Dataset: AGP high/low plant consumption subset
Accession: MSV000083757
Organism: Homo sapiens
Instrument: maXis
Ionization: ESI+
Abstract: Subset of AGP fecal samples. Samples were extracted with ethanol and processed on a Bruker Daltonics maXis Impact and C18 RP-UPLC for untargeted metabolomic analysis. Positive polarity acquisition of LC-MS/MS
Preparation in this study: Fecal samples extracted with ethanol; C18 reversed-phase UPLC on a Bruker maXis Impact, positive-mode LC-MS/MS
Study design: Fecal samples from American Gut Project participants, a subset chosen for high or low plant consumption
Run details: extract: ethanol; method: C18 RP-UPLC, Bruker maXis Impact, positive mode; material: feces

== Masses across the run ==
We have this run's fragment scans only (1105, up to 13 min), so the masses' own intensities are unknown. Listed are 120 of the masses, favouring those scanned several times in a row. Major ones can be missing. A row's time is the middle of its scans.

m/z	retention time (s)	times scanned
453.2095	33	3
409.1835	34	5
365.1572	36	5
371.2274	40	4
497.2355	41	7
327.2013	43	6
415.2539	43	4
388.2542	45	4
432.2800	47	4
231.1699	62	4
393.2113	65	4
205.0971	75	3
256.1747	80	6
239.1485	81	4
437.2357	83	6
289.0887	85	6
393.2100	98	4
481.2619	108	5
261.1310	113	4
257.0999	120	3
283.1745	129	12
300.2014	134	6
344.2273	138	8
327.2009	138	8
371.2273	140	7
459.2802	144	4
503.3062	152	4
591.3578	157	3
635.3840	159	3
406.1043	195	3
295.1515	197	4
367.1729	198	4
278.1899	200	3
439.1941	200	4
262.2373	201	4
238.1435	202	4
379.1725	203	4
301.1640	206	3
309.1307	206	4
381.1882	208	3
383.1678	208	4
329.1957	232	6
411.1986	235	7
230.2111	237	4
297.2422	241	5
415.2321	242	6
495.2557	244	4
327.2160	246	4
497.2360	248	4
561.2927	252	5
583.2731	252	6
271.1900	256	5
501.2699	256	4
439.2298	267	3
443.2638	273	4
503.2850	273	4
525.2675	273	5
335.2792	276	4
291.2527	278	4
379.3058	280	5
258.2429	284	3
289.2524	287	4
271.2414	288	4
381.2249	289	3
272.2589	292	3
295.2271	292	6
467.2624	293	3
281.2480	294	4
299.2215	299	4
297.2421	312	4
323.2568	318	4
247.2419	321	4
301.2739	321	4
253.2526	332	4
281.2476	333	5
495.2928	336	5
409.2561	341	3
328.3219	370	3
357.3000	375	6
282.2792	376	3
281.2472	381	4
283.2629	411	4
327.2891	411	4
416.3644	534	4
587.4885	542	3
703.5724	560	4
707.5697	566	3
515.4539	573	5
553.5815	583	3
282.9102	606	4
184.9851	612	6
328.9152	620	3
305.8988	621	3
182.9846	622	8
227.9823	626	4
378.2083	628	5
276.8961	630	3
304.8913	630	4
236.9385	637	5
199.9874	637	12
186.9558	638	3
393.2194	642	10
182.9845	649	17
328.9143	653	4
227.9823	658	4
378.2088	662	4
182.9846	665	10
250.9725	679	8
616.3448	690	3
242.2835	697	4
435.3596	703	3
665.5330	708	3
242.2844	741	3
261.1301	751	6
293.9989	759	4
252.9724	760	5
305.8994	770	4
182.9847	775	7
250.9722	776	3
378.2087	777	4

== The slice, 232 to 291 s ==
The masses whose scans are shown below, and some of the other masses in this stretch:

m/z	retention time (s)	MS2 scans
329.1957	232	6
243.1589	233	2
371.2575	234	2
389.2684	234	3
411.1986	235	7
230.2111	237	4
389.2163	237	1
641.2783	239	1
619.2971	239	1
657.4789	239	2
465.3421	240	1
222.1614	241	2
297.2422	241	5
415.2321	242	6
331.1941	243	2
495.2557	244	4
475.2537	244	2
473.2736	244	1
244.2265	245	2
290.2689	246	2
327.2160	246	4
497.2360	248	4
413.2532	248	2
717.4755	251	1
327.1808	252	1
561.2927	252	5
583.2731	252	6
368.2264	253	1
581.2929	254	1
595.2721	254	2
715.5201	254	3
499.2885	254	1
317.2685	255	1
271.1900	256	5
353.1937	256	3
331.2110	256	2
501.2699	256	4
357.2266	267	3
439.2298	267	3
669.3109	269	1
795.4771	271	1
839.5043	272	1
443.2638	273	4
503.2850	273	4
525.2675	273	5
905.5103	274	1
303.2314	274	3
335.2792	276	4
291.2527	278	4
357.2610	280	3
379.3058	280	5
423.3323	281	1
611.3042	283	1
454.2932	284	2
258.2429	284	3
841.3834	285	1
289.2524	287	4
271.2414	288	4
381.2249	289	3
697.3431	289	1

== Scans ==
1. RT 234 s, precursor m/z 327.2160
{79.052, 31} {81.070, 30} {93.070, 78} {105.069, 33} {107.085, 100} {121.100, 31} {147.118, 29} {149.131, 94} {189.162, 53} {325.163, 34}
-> C18H31O5+; most likely C18H30O5 as [M+H]+. No structure assigned. Estimated probability 0.95.
Peak formulas, by exact mass: 81.070 C6H9+; 93.070 C7H9+; 105.069 C8H9+; 107.085 C8H11+; 121.100 C9H13+; 149.131 C11H17+; 189.162 C14H21+

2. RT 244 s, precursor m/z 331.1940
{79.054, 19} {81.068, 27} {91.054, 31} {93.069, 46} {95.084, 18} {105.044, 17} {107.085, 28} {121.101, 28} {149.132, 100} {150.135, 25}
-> Small ions: 121.101 C9H13+, 107.085 C8H11+, 105.044 C6H5N2+, 95.084 C7H11+, 93.069 C7H9+, 91.054 C7H7+. Commonly read as 91.054 (benzyl or tropylium), though other structures fit.

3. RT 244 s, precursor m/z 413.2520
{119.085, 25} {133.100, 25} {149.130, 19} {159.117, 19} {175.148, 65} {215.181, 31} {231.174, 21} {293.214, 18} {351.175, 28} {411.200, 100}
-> Small ions: 119.085 C9H11+.

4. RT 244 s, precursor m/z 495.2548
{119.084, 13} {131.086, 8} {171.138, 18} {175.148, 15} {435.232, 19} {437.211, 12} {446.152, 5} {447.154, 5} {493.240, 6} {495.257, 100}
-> Precursor loses C2H4O2 to 435.232.

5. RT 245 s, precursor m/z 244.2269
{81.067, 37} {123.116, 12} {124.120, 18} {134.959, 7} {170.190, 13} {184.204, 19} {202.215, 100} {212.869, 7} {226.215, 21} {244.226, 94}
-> C14H30NO2+; most likely C14H29NO2 as [M+H]+. No structure assigned. Estimated probability 0.96.
Peak formulas, by exact mass: 123.116 C9H15+; 170.190 C11H24N+ loss of C3H6O2; 184.204 C12H26N+ loss of C2H4O2; 202.215 C12H28NO+ loss of C2H2O; 226.215 C14H28NO+ loss of H2O; 244.226 C14H30NO2+ precursor

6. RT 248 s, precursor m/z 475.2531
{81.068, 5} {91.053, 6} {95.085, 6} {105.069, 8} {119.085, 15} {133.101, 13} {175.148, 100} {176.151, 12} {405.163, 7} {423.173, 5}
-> Best ion formula, uncertain: C23H39O10+. This ion alone may not settle the call. Estimated probability 0.69.
Peak formulas, by exact mass: 91.053 C7H7+; 95.085 C7H11+; 105.069 C8H9+; 119.085 C9H11+; 133.101 C10H13+; 175.148 C13H19+

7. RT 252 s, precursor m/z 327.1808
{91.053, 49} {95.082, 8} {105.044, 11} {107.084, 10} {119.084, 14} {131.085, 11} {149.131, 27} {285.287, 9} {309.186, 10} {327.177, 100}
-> Small ions: 149.131 C11H17+, 131.085 C10H11+, 105.044 C6H5N2+.

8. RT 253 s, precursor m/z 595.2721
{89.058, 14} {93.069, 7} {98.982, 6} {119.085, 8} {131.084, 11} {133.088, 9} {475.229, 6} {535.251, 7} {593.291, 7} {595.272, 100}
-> Best ion formula, uncertain: C28H44NaO12+. This scan alone may not settle the call.

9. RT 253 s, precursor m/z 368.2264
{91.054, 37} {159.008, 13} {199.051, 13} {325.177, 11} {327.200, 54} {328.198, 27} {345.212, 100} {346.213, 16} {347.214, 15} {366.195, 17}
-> Small ions: 91.054 C7H7+. Commonly read as 91.054 (benzyl or tropylium), though other structures fit.

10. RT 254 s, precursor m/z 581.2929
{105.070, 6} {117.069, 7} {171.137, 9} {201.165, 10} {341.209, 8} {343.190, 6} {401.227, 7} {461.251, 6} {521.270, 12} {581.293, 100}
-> Best ion formula, uncertain: C28H46NaO11+. This scan alone may not settle the call.

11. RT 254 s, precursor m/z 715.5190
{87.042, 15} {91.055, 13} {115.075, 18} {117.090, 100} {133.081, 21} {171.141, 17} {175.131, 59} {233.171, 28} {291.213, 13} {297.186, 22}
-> Tentatively PPG (12), CC(O)COC(C)COC(C)COC(C)COC(C)COC(C)COC(C)COC(C)COC(C)COC(C)COC(C)COC(C)CO (C36H74O13, [M+H]+). Estimated probability 0.63.
Candidates for C36H74O13 [M+H]+, with the chance of each: PPG (12), CC(O)COC(C)COC(C)COC(C)COC(C)COC(C)COC(C)COC(C)COC(C)COC(C)COC(C)COC(C)CO, p=63%; something else, p=37%
Peak formulas, by exact mass: 91.055 C7H7+; 115.075 C6H11O2+; 117.090 C6H13O2+; 175.131 C9H19O3+

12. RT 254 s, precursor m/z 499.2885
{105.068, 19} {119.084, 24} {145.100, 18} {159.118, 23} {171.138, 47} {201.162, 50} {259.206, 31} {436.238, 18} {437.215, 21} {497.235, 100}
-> Best ion formula, uncertain: C26H43O9+. This scan alone may not settle the call.

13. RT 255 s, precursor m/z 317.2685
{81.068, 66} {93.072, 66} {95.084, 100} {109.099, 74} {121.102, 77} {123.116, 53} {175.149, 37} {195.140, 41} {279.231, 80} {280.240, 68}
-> The ion is C18H37O4+.

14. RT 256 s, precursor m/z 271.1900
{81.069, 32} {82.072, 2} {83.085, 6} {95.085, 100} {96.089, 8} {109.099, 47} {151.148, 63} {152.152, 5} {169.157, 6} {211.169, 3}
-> C15H27O4+; most likely C15H26O4 as [M+H]+. No structure assigned. Estimated probability 0.93.
Candidates for C15H26O4 [M+H]+, with the chance of each: [(Z)-2-acetyloxyundec-5-enyl] acetate, CCCCCC=CCCC(COC(C)=O)OC(C)=O, p=8%; CC(=O)OCCC1C(C)(C)CCCC1(C)OC(C)=O, p=4%; CCCCCC=CCC(CCOC(C)=O)OC(C)=O (in silico), p=3%; something else, p=85%
Peak formulas, by exact mass: 81.069 C6H9+; 83.085 C6H11+; 95.085 C7H11+; 151.148 C11H19+; 169.157 C11H21O+

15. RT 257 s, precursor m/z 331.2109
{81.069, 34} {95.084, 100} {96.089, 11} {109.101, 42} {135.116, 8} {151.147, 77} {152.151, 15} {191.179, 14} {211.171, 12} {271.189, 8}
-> Best ion formula, uncertain: C17H31O6+. Estimated probability 0.68.
Peak formulas, by exact mass: 81.069 C6H9+; 95.084 C7H11+; 109.101 C8H13+; 135.116 C10H15+; 151.147 C11H19+; 191.179 C14H23+; 271.189 C15H27O4+ loss of C2H4O2

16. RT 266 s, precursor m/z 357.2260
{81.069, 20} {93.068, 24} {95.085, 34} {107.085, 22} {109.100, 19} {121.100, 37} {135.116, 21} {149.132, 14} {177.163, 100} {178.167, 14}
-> C19H33O6+; most likely C19H32O6 as [M+H]+. No structure assigned. Estimated probability 0.97.
Peak formulas, by exact mass: 81.069 C6H9+; 95.085 C7H11+; 107.085 C8H11+; 109.100 C8H13+; 121.100 C9H13+; 135.116 C10H15+; 149.132 C11H17+; 177.163 C13H21+

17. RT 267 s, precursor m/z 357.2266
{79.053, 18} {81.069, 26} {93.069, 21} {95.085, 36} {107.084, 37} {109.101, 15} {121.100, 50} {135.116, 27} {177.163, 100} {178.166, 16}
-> C19H33O6+; most likely C19H32O6 as [M+H]+. No structure assigned. Estimated probability 0.97.
Peak formulas, by exact mass: 79.053 C6H7+; 81.069 C6H9+; 93.069 C7H9+; 95.085 C7H11+; 107.084 C8H11+; 109.101 C8H13+; 121.100 C9H13+; 135.116 C10H15+; 177.163 C13H21+

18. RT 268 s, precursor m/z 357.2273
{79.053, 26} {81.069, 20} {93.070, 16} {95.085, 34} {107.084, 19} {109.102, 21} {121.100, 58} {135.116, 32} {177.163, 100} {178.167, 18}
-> C19H33O6+; most likely C19H32O6 as [M+H]+. No structure assigned. Estimated probability 0.96.
Peak formulas, by exact mass: 79.053 C6H7+; 81.069 C6H9+; 93.070 C7H9+; 95.085 C7H11+; 107.084 C8H11+; 121.100 C9H13+; 135.116 C10H15+; 177.163 C13H21+

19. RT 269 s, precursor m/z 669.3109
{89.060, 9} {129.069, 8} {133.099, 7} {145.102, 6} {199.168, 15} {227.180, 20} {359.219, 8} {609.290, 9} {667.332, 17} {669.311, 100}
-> Small ions: 129.069 C10H9+, 89.060 C4H9O2+. Commonly read as 89.060 (polyethylene glycol unit), though other structures fit.

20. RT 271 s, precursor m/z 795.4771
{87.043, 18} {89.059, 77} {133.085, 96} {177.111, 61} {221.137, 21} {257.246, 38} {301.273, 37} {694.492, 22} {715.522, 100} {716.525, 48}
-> Small ions: 133.085 C6H13O3+, 89.059 C4H9O2+. Commonly read as 133.085 (polyethylene glycol unit), 89.059 (polyethylene glycol unit), though other structures fit.

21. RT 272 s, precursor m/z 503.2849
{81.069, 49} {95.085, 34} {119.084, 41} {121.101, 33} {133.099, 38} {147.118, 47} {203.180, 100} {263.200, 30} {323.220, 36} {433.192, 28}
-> Precursor loses C6H12O6 to 323.220. Small ions: 95.085 C7H11+, 81.069 C6H9+.

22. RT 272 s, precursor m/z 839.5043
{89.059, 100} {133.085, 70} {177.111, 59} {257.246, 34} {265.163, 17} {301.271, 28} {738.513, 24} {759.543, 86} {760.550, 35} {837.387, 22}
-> Precursor loses SO3 to 759.543. Small ions: 133.085 C6H13O3+, 89.059 C4H9O2+. Commonly read as 133.085 (polyethylene glycol unit), 89.059 (polyethylene glycol unit), though other structures fit.

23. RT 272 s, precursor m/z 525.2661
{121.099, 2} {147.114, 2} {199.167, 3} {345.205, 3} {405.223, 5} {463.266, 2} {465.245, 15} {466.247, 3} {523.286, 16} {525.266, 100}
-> Best ion formula, uncertain: C25H42NaO10+. This ion alone may not settle the call. Estimated probability 0.73.
Peak formulas, by exact mass: 199.167 C12H23O2+; 465.245 C25H37O8+; 525.266 C25H42NaO10+ precursor

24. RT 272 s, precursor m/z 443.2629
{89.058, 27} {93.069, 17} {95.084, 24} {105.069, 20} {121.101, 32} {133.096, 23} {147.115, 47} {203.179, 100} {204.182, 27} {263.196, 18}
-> The ion is C23H39O8+. This scan alone may not settle the call.

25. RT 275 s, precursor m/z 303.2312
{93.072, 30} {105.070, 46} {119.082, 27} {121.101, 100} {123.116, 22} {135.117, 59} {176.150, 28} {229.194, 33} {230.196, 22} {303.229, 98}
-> The ion is C20H31O2+.

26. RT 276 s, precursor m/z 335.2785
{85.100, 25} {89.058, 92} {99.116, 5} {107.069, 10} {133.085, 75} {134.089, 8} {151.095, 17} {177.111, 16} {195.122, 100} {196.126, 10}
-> Tentatively 2-[2-[2-(2-decoxyethoxy)ethoxy]ethoxy]ethanol, CCCCCCCCCCOCCOCCOCCOCCO or a related isomer (C18H38O5, [M+H]+). Estimated probability 0.56.
Peak formulas, by exact mass: 85.100 C6H13+; 99.116 C7H15+; 107.069 C4H11O3+; 151.095 C6H15O4+; 195.122 C8H19O5+

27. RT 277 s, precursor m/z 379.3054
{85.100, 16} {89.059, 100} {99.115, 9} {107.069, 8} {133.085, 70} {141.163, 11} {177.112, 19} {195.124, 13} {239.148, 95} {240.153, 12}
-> C20H43O6+; most likely C20H42O6 as [M+H]+. No structure assigned. Estimated probability 0.97.
Candidates for C20H42O6 [M+H]+, with the chance of each: 2-[2-[2-[2-(2-decoxyethoxy)ethoxy]ethoxy]ethoxy]ethanol, CCCCCCCCCCOCCOCCOCCOCCOCCO, p=43%; CCCCCCCCC(C)OCCOCCOCCOCCOCCO, p=17%; CCCCCCC(C)CCOCCOCCOCCOCCOCCO, p=4%; something else, p=36%
Peak formulas, by exact mass: 85.100 C6H13+; 89.059 C4H9O2+; 99.115 C7H15+; 107.069 C4H11O3+; 133.085 C6H13O3+; 141.163 C10H21+; 177.112 C8H17O4+

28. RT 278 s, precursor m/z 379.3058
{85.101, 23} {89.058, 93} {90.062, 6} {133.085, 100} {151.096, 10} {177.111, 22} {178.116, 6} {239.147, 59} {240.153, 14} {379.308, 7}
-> C20H43O6+; most likely C20H42O6 as [M+H]+. No structure assigned. Estimated probability 0.97.
Candidates for C20H42O6 [M+H]+, with the chance of each: 2-[2-[2-[2-(2-decoxyethoxy)ethoxy]ethoxy]ethoxy]ethanol, CCCCCCCCCCOCCOCCOCCOCCOCCO, p=43%; CCCCCCCCC(C)OCCOCCOCCOCCOCCO, p=17%; CCCCCCC(C)CCOCCOCCOCCOCCOCCO, p=4%; something else, p=36%
Peak formulas, by exact mass: 85.101 C6H13+; 89.058 C4H9O2+; 133.085 C6H13O3+; 151.096 C6H15O4+; 177.111 C8H17O4+; 239.147 C10H23O6+

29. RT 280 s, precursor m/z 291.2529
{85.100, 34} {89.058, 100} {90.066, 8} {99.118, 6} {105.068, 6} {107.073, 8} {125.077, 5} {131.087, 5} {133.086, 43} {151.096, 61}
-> C16H35O4+; most likely C16H34O4 as [M+H]+. No structure assigned. This scan alone may not settle the call. Estimated probability 0.91.
Candidates for C16H34O4 [M+H]+, with the chance of each: 2-[2-(2-decoxyethoxy)ethoxy]ethanol, CCCCCCCCCCOCCOCCOCCO, p=34%; 2-[2-[2-(3-methylnonoxy)ethoxy]ethoxy]ethanol, CCCCCCC(C)CCOCCOCCOCCO, p=4%; something else, p=62%
Peak formulas, by exact mass: 85.100 C6H13+; 151.096 C6H15O4+

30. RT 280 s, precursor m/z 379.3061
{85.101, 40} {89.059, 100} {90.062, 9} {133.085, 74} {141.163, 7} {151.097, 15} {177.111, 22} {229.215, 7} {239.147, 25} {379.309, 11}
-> C20H43O6+; most likely C20H42O6 as [M+H]+. No structure assigned. Estimated probability 0.96.
Candidates for C20H42O6 [M+H]+, with the chance of each: 2-[2-[2-[2-(2-decoxyethoxy)ethoxy]ethoxy]ethoxy]ethanol, CCCCCCCCCCOCCOCCOCCOCCOCCO, p=43%; CCCCCCCCC(C)OCCOCCOCCOCCOCCO, p=17%; CCCCCCC(C)CCOCCOCCOCCOCCOCCO, p=4%; something else, p=36%
Peak formulas, by exact mass: 85.101 C6H13+; 89.059 C4H9O2+; 133.085 C6H13O3+; 141.163 C10H21+; 177.111 C8H17O4+; 229.215 C14H29O2+; 239.147 C10H23O6+

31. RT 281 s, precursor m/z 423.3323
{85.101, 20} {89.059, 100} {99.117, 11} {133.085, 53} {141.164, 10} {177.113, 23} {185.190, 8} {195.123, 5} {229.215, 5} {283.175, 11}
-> Tentatively CCCCCCCCCCOCCOCCOCCOCCOCCOCCO or a related isomer (C22H46O7, [M+H]+). Estimated probability 0.61. Class: Organooxygen compounds.
Peak formulas, by exact mass: 85.101 C6H13+; 89.059 C4H9O2+; 99.117 C7H15+; 133.085 C6H13O3+; 229.215 C14H29O2+

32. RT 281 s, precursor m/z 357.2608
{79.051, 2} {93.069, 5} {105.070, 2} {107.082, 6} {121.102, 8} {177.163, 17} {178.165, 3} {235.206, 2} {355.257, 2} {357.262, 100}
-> Elutes with scan 26, and the two masses fit one molecule, C18H38O5, as [M+H]+ there and [M+Na]+ here. Without that clue: Small ions: 93.069 C7H9+.

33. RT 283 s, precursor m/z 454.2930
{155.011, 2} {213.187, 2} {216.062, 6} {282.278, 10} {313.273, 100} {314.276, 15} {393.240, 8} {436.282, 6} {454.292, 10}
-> Level 3: LPE 16:0 | C21H44NO7P | [M+H]+.
Peak formulas, by exact mass: 216.062 C5H15NO6P+; 282.278 C18H36NO+; 454.292 C21H45NO7P+ precursor

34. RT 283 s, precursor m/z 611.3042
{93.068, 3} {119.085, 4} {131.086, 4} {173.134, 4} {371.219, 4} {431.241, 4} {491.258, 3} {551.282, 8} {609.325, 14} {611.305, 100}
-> Precursor loses C2H4O2 to 551.282. Small ions: 119.085 C9H11+.

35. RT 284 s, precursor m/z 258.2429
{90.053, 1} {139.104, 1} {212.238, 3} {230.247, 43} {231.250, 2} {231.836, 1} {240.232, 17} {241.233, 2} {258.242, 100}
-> C15H32NO2+; most likely C15H31NO2 as [M+H]+. No structure assigned. Estimated probability 0.95.
Peak formulas, by exact mass: 230.247 C14H32NO+ loss of CO; 240.232 C15H30NO+ loss of H2O; 258.242 C15H32NO2+ precursor

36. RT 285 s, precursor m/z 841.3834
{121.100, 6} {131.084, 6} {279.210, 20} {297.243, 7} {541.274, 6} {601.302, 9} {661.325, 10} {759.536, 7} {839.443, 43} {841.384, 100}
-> Small ions: 121.100 C9H13+.

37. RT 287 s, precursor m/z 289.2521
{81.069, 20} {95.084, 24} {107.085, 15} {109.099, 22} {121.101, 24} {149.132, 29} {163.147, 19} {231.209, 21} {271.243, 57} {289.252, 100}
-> C20H33O+; most likely C20H32O as [M+H]+. No structure assigned. Estimated probability 0.82.
Peak formulas, by exact mass: 81.069 C6H9+; 107.085 C8H11+; 121.101 C9H13+; 149.132 C11H17+; 163.147 C12H19+; 231.209 C17H27+ loss of C3H6O; 289.252 C20H33O+ precursor

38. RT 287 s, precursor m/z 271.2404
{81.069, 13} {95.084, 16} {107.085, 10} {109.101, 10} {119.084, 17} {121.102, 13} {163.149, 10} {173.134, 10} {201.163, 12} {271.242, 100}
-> Appears at about the same time as scan 37, and the two masses fit one molecule, C20H32O, as [M+H]+ there and [M+H-H2O]+ here. From this scan alone: Small ions: 119.084 C9H11+, 107.085 C8H11+.

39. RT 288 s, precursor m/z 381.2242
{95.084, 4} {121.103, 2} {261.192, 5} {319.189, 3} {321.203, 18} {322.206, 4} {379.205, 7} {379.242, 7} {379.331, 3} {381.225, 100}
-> Small ions: 95.084 C7H11+.

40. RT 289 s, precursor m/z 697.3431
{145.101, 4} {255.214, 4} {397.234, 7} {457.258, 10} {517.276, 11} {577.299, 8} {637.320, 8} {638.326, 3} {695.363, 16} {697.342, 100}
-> Precursor loses C6H12O6 to 517.276.

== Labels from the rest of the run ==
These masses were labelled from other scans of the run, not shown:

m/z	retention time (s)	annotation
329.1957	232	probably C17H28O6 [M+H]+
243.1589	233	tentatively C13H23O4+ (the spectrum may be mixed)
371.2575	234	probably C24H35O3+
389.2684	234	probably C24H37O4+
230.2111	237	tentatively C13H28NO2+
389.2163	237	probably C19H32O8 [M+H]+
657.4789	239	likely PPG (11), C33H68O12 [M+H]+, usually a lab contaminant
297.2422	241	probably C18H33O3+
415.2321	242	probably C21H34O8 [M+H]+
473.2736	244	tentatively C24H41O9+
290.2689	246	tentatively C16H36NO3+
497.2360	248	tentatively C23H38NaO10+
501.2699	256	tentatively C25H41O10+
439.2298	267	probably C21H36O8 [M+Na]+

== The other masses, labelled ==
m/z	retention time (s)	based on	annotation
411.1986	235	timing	probably [M+Na]+ of the molecule that gives 389.2163 (C19H32O8)
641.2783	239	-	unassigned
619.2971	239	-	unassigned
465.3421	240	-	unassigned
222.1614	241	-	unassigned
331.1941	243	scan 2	unassigned
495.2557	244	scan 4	unassigned
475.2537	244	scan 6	tentatively C23H39O10+
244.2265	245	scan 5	probably C14H29NO2 [M+H]+
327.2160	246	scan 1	probably C18H30O5 [M+H]+
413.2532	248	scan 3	unassigned
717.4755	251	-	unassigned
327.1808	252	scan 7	unassigned
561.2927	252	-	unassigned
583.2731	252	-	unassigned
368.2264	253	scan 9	unassigned
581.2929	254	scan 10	tentatively C28H46NaO11+
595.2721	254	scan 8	tentatively C28H44NaO12+
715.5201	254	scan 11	tentatively PPG (12), C36H74O13 [M+H]+, usually a lab contaminant
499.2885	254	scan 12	tentatively C26H43O9+
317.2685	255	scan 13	probably C18H37O4+
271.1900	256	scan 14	probably C15H26O4 [M+H]+
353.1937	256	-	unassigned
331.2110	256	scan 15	tentatively C17H31O6+
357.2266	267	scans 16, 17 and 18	probably C19H32O6 [M+H]+
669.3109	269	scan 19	unassigned
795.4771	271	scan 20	unassigned
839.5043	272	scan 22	unassigned
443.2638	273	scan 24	probably C23H39O8+
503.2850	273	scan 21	unassigned
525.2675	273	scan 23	tentatively C25H42NaO10+
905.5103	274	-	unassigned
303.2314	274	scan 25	probably C20H31O2+
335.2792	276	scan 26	tentatively 2-[2-[2-(2-decoxyethoxy)ethoxy]ethoxy]ethanol or an isomer, C18H38O5 [M+H]+, usually a lab contaminant
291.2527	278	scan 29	probably C16H34O4 [M+H]+
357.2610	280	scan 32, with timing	probably [M+Na]+ of the molecule that gives 335.2792 (C18H38O5), usually a lab contaminant
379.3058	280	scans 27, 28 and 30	probably C20H42O6 [M+H]+
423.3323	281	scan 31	tentatively CCCCCCCCCCOCCOCCOCCOCCOCCOCCO or an isomer, C22H46O7 [M+H]+, usually a lab contaminant
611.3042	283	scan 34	unassigned
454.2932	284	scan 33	LPE 16:0, C21H44NO7P [M+H]+
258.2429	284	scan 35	probably C15H31NO2 [M+H]+
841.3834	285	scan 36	unassigned
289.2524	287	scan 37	probably C20H32O [M+H]+
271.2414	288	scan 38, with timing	probably [M+H-H2O]+ of the molecule that gives 289.2524 (C20H32O)
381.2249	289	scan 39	unassigned
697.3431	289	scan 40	unassigned

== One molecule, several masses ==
- At 237 s, 2 masses probably come from one molecule, C19H32O8: 389.2163 [M+H]+ and 411.1986 [M+Na]+.
- At 276 s, 2 masses probably come from one molecule, tentatively 2-[2-[2-(2-decoxyethoxy)ethoxy]ethoxy]ethanol or an isomer (C18H38O5), usually a lab contaminant: 335.2792 [M+H]+ and 357.2610 [M+Na]+.
- At 287 s, 2 masses probably come from one molecule, C20H32O: 289.2524 [M+H]+ and 271.2414 [M+H-H2O]+.